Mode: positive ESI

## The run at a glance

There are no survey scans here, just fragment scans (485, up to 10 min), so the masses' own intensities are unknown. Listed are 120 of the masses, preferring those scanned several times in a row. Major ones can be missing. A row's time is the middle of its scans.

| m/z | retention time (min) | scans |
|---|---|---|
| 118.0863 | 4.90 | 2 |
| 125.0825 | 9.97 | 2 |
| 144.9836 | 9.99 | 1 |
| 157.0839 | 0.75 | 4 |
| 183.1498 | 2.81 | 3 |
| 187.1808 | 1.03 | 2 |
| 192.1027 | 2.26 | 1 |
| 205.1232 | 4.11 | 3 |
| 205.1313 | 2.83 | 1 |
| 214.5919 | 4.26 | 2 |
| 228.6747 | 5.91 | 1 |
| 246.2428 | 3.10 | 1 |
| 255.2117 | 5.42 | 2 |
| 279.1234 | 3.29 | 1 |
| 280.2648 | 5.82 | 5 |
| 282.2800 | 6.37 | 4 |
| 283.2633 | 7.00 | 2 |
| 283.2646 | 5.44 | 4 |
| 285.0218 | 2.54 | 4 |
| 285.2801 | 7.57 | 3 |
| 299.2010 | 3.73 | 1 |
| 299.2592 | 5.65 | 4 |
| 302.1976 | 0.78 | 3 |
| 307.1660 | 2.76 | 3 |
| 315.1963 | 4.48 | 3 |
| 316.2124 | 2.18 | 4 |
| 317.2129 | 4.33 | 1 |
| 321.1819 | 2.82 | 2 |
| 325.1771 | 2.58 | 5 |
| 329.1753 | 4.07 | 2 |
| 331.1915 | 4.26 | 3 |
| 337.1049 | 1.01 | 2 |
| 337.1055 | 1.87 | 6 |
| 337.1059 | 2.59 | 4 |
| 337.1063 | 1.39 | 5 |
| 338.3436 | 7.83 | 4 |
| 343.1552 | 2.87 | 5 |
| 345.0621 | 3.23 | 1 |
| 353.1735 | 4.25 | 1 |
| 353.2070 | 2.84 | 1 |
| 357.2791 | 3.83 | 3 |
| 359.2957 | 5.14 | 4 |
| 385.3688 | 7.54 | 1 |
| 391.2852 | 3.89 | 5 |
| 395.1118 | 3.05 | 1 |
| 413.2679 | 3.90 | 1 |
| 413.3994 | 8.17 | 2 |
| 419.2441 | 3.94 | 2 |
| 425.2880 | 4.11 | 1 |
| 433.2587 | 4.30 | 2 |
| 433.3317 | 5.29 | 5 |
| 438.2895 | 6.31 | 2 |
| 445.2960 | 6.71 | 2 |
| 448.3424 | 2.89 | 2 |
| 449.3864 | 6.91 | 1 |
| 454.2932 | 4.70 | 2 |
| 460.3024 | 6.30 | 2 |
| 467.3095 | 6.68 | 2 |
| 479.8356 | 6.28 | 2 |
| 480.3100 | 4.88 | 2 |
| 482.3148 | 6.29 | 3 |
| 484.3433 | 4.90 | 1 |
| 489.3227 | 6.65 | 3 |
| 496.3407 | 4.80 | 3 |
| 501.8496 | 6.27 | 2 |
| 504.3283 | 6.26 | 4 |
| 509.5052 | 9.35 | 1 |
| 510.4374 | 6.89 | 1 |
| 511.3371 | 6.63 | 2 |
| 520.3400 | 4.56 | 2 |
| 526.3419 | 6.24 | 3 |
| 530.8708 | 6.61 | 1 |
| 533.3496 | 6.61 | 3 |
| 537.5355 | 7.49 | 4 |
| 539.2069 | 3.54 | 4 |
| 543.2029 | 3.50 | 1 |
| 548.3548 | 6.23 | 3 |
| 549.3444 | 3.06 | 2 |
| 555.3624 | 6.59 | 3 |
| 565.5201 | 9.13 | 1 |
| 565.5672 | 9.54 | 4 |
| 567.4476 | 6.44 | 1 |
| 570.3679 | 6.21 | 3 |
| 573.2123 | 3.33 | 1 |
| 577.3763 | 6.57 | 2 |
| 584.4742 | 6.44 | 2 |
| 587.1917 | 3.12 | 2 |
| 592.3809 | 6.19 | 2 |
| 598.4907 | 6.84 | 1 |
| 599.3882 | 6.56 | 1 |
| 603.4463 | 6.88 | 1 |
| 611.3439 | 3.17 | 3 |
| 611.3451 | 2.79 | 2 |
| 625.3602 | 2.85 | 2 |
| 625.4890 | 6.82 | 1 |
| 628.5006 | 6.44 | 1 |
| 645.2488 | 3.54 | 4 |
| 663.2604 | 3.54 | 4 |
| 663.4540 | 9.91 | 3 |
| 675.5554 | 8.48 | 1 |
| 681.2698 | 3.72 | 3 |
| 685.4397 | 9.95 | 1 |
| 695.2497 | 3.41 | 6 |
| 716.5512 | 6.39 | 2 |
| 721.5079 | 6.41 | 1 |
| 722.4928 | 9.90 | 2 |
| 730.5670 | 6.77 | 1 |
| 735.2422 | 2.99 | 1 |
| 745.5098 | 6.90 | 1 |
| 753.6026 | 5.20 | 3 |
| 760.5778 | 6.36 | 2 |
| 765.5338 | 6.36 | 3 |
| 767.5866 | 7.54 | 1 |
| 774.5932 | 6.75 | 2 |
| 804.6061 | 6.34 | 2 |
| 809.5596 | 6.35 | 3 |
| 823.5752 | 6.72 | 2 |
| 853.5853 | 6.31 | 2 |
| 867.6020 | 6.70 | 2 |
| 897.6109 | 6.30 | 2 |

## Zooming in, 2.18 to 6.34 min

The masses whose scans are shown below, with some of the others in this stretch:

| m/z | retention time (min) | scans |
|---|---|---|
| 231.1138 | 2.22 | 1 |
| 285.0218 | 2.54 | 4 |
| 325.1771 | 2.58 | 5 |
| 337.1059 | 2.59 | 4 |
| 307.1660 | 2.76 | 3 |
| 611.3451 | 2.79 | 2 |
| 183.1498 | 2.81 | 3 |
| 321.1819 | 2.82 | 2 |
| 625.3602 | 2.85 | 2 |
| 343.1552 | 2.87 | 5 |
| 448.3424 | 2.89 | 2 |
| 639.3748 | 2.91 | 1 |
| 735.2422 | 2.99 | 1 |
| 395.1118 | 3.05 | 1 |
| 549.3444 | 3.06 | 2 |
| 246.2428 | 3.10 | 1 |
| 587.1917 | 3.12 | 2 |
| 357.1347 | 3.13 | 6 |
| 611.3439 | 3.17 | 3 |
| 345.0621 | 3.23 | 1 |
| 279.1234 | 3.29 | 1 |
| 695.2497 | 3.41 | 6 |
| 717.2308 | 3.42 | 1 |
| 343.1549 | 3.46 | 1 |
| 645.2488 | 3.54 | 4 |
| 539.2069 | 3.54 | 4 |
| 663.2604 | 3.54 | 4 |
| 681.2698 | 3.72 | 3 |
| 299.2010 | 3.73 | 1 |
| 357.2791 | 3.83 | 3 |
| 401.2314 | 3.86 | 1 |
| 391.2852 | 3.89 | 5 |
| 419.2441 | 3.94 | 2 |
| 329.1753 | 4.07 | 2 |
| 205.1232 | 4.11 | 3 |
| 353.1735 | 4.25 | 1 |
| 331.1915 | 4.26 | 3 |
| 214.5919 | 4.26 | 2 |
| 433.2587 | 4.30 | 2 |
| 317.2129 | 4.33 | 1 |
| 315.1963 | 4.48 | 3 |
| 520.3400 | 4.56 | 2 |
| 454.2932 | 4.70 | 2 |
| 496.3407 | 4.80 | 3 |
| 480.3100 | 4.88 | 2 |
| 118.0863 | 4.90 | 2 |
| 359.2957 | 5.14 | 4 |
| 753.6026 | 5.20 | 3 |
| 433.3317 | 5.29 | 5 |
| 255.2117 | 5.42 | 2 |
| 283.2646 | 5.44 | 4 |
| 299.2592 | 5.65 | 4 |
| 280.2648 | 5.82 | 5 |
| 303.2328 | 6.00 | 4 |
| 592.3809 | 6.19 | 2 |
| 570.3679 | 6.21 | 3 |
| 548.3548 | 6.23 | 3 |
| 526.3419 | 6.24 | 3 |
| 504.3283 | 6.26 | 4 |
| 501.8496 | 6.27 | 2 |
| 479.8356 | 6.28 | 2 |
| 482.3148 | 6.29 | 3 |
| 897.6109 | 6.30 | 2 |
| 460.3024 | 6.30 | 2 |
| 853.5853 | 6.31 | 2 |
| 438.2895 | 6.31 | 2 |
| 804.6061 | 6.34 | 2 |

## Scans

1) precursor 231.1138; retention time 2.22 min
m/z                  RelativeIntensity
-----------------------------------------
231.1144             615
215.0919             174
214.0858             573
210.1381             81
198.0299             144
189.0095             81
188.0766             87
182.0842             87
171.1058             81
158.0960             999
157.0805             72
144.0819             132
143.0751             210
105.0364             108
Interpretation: Likely formula C13H14N2O2 ([M+H]+, ion C13H15N2O2+).
Structure candidates for C13H14N2O2 [M+H]+, most likely first:
  Tetrahydroharman-3-carboxylic acid, CC1NC(C(=O)O)Cc2c1[nH]c1ccccc21 0.44
  not listed 0.56
Annotated peaks:
  231.1144: C13H15N2O2+ (precursor)
  214.0858: C13H12NO2+ loss of NH3
  158.0960: C11H12N+ loss of C2H3NO2

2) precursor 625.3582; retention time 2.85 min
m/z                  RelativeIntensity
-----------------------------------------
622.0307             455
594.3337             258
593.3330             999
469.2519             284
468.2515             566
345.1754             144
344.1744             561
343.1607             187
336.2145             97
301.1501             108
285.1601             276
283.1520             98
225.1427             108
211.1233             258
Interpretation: Likely formula C34H48N4O7 ([M+H]+, ion C34H49N4O7+). A better scan would help confirm this.
Annotated peaks:
  593.3330: C33H45N4O6+ loss of CH4O
  344.1744: C22H22N3O+
  343.1607: C14H23N4O6+
  301.1501: C12H21N4O5+
  285.1601: C17H21N2O2+
  211.1233: C14H15N2+

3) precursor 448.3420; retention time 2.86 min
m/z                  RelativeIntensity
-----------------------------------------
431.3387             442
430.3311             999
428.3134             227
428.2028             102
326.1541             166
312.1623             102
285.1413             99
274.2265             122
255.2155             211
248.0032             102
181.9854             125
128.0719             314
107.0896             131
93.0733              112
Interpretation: The ion is C27H46NO4+.

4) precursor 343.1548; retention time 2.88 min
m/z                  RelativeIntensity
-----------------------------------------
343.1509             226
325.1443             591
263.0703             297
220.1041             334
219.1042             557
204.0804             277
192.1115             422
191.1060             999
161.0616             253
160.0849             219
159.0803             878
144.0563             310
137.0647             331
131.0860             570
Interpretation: The ion is C20H23O5+.

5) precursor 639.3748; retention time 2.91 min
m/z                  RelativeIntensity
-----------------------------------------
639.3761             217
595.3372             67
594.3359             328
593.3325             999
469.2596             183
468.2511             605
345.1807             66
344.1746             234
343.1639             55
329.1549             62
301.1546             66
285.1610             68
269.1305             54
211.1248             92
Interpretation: Likely formula C35H50N4O7 ([M+H]+, ion C35H51N4O7+). Likely class: Tetrapyrroles and derivatives. A better scan would help confirm this.
Annotated peaks:
  639.3761: C35H51N4O7+ (precursor)
  593.3325: C33H45N4O6+ loss of C2H6O
  469.2596: C28H37O6+
  468.2511: C26H34N3O5+
  344.1746: C22H22N3O+
  343.1639: C19H23N2O4+
  329.1549: C23H21O2+
  301.1546: C17H21N2O3+
  285.1610: C17H21N2O2+
  269.1305: C21H17+

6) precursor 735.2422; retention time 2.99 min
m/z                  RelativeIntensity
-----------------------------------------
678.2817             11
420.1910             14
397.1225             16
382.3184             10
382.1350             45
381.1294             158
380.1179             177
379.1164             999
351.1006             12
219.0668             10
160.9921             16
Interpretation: Tentative composition C40H40NaO12+.

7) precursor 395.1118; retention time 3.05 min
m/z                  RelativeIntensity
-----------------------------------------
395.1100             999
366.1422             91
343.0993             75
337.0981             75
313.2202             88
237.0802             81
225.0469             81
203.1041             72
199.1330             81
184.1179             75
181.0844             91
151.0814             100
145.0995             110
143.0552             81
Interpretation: Tentative composition C20H20NaO7+. This ion alone may not settle the call.

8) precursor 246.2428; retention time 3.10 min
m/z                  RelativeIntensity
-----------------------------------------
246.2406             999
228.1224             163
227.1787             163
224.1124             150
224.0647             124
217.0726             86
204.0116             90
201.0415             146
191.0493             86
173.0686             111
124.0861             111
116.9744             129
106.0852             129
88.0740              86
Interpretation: Tentative composition C14H32NO2+.

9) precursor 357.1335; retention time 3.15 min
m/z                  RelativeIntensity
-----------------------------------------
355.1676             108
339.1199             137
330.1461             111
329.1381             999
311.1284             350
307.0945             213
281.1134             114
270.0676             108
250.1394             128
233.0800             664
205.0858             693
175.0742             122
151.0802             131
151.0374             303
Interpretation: The ion is C20H21O6+.
Annotated peaks:
  329.1381: C19H21O5+ loss of CO
  311.1284: C19H19O4+ loss of CH2O2
  307.0945: C19H15O4+
  270.0676: C19H10O2+•
  233.0800: C13H13O4+
  205.0858: C12H13O3+
  175.0742: C11H11O2+

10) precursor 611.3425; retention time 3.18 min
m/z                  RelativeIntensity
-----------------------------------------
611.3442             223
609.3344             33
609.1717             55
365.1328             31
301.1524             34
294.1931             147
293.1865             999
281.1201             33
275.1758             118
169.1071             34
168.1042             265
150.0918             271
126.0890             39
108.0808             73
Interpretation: Likely formula C33H46N4O7 ([M+H]+, ion C33H47N4O7+). A better scan would help confirm this.
Annotated peaks:
  611.3442: C33H47N4O7+ (precursor)
  294.1931: C16H26N2O3+•
  293.1865: C16H25N2O3+
  275.1758: C16H23N2O2+
  150.0918: C9H12NO+
  108.0808: C7H10N+

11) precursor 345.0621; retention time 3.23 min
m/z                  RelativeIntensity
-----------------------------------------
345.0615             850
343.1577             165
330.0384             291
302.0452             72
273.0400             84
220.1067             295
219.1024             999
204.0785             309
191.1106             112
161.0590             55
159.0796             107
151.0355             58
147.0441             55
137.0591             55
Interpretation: Tentative composition C17H13O8+. A better scan would help confirm this.

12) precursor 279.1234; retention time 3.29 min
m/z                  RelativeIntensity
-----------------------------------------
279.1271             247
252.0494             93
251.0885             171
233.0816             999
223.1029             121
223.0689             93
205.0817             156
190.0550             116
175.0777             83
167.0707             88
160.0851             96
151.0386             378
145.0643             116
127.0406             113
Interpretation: Tentative composition C15H19O5+. A better scan would help confirm this.
Annotated peaks:
  233.0816: C13H13O4+ loss of C2H6O
  167.0707: C9H11O3+
  151.0386: C8H7O3+
  145.0643: C10H9O+

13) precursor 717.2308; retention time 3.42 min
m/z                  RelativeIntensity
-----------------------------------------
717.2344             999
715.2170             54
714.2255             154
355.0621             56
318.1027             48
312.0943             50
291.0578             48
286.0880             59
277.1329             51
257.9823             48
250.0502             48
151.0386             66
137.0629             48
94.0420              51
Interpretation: The ion is C40H38NaO11+. This ion alone may not settle the call.
Annotated peaks:
  717.2344: C40H38NaO11+ (precursor)
  151.0386: C8H7O3+
  94.0420: C6H6O+•

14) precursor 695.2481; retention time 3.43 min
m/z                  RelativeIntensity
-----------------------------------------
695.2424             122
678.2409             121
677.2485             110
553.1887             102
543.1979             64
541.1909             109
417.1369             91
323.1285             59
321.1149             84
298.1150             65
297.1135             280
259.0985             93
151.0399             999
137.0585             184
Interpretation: The ion is C40H39O11+.
Annotated peaks:
  695.2424: C40H39O11+ (precursor)
  678.2409: C40H38O10+•
  553.1887: C33H29O8+
  417.1369: C18H25O11+
  323.1285: C20H19O4+
  297.1135: C18H17O4+
  151.0399: C8H7O3+
  137.0585: C8H9O2+

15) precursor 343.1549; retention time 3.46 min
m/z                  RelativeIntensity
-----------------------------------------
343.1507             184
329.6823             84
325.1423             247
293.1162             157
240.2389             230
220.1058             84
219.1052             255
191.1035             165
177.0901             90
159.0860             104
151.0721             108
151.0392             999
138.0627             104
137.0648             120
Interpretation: Likely formula C20H22O5 ([M+H]+, ion C20H23O5+).
Annotated peaks:
  343.1507: C20H23O5+ (precursor)
  325.1423: C20H21O4+ loss of H2O
  293.1162: C19H17O3+
  177.0901: C11H13O2+
  151.0392: C8H7O3+

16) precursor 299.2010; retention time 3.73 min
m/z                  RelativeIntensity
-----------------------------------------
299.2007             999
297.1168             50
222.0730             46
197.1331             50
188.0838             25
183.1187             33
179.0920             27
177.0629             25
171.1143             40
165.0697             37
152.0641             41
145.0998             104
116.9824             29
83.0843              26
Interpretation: Tentative composition C20H27O2+.

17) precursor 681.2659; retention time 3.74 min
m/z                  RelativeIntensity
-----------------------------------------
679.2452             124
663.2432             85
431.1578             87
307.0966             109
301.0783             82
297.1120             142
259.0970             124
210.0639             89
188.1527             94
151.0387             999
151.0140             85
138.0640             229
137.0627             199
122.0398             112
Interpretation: Tentatively Ramonanin B, (rel)-, C=C1C(c2ccc(O)c(OC)c2)OC(c2ccc(O)c(OC)c2)C12CCC1=C(C2)C(c2ccc(O)c(OC)c2)OC1c1ccc(O)c(OC)c1 (C40H40O10, [M+H]+). A better scan would help confirm this.
Structure candidates for C40H40O10 [M+H]+, most likely first:
  Ramonanin B, (rel)-, C=C1C(c2ccc(O)c(OC)c2)OC(c2ccc(O)c(OC)c2)C12CCC1=C(C2)C(c2ccc(O)c(OC)c2)OC1c1ccc(O)c(OC)c1 0.57
  not listed 0.43
Annotated peaks:
  307.0966: C19H15O4+
  297.1120: C18H17O4+
  259.0970: C15H15O4+
  151.0387: C8H7O3+

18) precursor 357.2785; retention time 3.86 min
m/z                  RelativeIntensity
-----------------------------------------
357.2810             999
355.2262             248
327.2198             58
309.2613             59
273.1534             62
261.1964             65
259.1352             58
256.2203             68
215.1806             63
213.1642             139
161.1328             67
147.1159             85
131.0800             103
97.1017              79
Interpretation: Tentative composition C24H37O2+.

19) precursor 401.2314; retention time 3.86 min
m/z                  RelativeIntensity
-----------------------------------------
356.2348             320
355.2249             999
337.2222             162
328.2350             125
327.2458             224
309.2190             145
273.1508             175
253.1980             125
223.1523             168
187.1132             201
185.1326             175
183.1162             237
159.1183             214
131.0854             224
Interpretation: Tentative composition C24H33O5+.
Structure candidates for C24H32O5 [M+H]+, most likely first:
  CC(C)C1=CC23CCC4C(C)(C(=O)O)CCCC4(C)C2CC1C1C(=O)OC(=O)C13 0.10
  CC(C)C1CC23CCC4C(C)(C(=O)O)CCCC4(C)C2=CC1C1C(=O)OC(=O)C13 0.08
  CC(C)C1=CC23CCC4C(CCCC4(C)C(=O)O)C2(C)CC1C1C(=O)OC(=O)C13 0.04
  not listed 0.78
Annotated peaks:
  356.2348: C23H32O3+•
  355.2249: C23H31O3+ loss of CH2O2
  309.2190: C22H29O+ loss of C2H4O4
  223.1523: C10H23O5+
  185.1326: C14H17+
  183.1162: C14H15+
  131.0854: C10H11+

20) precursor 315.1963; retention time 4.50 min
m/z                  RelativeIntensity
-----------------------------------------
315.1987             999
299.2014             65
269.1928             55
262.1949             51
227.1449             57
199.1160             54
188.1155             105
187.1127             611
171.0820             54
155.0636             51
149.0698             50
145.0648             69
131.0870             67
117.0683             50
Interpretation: No formula scored well. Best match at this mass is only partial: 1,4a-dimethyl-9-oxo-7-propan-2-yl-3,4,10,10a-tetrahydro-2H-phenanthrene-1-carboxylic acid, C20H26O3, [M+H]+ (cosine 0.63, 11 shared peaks).

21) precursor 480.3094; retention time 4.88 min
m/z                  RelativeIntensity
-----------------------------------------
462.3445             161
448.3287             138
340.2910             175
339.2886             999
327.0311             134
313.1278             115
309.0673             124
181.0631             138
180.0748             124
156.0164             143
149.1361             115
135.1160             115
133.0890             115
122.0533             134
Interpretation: Likely the lipid LPE 18:1 (C23H46NO7P, [M+H]+).

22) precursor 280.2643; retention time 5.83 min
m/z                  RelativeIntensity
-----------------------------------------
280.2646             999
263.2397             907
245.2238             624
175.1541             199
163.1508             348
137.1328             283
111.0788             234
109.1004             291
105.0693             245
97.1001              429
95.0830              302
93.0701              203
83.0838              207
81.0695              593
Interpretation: Tentative composition C18H34NO+.

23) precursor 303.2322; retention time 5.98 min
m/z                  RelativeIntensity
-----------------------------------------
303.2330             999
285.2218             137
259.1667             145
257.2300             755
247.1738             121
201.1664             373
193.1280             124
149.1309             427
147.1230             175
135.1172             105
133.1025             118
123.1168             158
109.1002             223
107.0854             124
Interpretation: The ion is C20H31O2+.

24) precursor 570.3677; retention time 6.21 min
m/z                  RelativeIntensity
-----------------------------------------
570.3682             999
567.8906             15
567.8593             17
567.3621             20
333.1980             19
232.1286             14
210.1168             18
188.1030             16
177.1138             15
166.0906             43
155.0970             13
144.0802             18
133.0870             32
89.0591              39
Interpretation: Small ions: 144.0802 C10H10N+, 89.0591 C4H9O2+. Often a marker: 89.0591 (polyethylene glycol unit); isomers are possible. No formula scored well. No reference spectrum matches.

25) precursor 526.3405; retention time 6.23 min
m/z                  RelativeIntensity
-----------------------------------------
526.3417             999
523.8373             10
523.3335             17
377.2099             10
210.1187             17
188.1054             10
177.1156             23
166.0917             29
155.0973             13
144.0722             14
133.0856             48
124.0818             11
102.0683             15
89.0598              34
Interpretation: Small ions: 89.0598 C4H9O2+. Often a marker: 89.0598 (polyethylene glycol unit); isomers are possible. No formula scored well. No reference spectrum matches.

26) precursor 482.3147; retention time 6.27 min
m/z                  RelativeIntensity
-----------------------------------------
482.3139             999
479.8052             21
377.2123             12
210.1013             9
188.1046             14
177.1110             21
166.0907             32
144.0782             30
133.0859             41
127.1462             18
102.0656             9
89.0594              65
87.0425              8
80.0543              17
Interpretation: Small ions: 102.0656 C3H8N3O+, 89.0594 C4H9O2+. Often a marker: 89.0594 (polyethylene glycol unit); isomers are possible. No formula scored well. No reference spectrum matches.

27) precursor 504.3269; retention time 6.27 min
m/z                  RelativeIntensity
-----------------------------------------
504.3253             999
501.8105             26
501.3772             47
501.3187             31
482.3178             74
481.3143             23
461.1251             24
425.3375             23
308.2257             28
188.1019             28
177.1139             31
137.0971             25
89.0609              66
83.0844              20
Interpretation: Small ions: 137.0971 C9H13O+, 83.0844 C6H11+. No formula scored well. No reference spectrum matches.

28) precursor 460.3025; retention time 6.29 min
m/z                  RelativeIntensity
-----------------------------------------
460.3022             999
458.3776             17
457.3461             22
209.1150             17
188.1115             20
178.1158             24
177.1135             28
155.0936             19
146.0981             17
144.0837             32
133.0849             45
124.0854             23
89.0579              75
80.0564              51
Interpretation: Tentative composition C20H47NO8P+.

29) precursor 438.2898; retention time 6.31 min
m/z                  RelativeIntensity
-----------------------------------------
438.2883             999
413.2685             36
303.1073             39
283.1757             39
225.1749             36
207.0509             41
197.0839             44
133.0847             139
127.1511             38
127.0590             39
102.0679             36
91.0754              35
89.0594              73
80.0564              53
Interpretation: Small ions: 91.0754 C4H11O2+, 89.0594 C4H9O2+. Often a marker: 89.0594 (polyethylene glycol unit); isomers are possible. No formula scored well. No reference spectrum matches.

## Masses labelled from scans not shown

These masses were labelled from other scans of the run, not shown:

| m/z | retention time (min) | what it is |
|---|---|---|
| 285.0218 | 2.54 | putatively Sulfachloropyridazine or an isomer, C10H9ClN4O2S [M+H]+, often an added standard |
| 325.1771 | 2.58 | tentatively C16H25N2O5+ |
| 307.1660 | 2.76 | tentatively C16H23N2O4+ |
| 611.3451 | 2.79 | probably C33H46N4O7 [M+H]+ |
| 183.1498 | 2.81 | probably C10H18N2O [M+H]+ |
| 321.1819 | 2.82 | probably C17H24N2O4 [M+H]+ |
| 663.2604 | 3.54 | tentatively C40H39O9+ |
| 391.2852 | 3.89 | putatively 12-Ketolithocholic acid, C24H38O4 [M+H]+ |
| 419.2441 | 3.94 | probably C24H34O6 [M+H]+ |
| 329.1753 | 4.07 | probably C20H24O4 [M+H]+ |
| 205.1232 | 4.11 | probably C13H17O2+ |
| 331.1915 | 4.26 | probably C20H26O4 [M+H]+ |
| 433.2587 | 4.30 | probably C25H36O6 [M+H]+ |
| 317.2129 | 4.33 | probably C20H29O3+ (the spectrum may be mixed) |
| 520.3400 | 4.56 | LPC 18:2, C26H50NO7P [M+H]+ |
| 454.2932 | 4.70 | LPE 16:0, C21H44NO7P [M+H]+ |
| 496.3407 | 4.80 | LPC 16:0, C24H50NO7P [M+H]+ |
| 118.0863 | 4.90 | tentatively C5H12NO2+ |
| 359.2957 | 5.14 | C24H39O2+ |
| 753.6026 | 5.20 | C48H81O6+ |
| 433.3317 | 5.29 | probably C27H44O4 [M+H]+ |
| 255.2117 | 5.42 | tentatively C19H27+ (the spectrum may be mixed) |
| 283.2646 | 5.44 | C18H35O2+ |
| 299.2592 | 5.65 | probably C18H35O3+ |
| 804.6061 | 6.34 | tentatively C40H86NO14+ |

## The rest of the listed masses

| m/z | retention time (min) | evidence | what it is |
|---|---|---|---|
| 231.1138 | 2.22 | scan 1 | probably C13H14N2O2 [M+H]+ |
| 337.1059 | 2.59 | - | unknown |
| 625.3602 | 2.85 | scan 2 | probably C34H48N4O7 [M+H]+ |
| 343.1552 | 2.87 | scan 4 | probably C20H23O5+ |
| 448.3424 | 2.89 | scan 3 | probably C27H46NO4+ |
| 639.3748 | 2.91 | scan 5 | probably C35H50N4O7 [M+H]+ |
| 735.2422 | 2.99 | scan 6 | tentatively C40H40NaO12+ |
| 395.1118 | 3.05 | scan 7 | tentatively C20H20NaO7+ |
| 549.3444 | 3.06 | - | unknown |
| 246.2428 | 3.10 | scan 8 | tentatively C14H32NO2+ |
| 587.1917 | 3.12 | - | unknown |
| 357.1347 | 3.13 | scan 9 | C20H21O6+ |
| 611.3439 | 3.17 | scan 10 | probably C33H46N4O7 [M+H]+ |
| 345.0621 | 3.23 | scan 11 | tentatively C17H13O8+ |
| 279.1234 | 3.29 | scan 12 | tentatively C15H19O5+ |
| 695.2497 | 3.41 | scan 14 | C40H39O11+ |
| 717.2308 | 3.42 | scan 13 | probably C40H38NaO11+ |
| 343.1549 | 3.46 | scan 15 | probably C20H22O5 [M+H]+ |
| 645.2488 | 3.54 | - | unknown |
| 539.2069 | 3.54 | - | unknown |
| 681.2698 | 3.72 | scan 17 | tentatively Ramonanin B, (rel)-, C40H40O10 [M+H]+ |
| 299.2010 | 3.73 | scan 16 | tentatively C20H27O2+ |
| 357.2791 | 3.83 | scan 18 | tentatively C24H37O2+ |
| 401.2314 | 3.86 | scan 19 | tentatively C24H33O5+ |
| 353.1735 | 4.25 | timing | probably [M+Na]+ of the molecule that gives 331.1915 (C20H26O4) |
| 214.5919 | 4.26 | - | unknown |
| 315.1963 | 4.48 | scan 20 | unknown |
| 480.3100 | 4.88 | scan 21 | likely LPE 18:1, C23H46NO7P [M+H]+ |
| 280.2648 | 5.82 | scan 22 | tentatively C18H34NO+ |
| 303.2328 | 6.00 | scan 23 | probably C20H31O2+ |
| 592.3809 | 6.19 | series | likely a PEG-type polymer or detergent, in a series with steps of C2H4O |
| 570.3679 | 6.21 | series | likely a PEG-type polymer or detergent, in a series with steps of C2H4O |
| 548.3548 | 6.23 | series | likely a PEG-type polymer or detergent, in a series with steps of C2H4O |
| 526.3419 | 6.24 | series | likely a PEG-type polymer or detergent, in a series with steps of C2H4O |
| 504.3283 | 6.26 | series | likely a PEG-type polymer or detergent, in a series with steps of C2H4O |
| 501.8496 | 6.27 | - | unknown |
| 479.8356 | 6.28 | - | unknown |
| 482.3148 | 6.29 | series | likely a PEG-type polymer or detergent, in a series with steps of C2H4O |
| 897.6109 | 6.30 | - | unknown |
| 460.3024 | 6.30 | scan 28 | tentatively C20H47NO8P+, in a PEG-type series, so probably a contaminant |
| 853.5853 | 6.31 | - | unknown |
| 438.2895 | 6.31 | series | likely a PEG-type polymer or detergent, in a series with steps of C2H4O |

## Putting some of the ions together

- At 4.26 min, 2 masses probably come from one molecule, C20H26O4: 331.1915 [M+H]+ and 353.1735 [M+Na]+.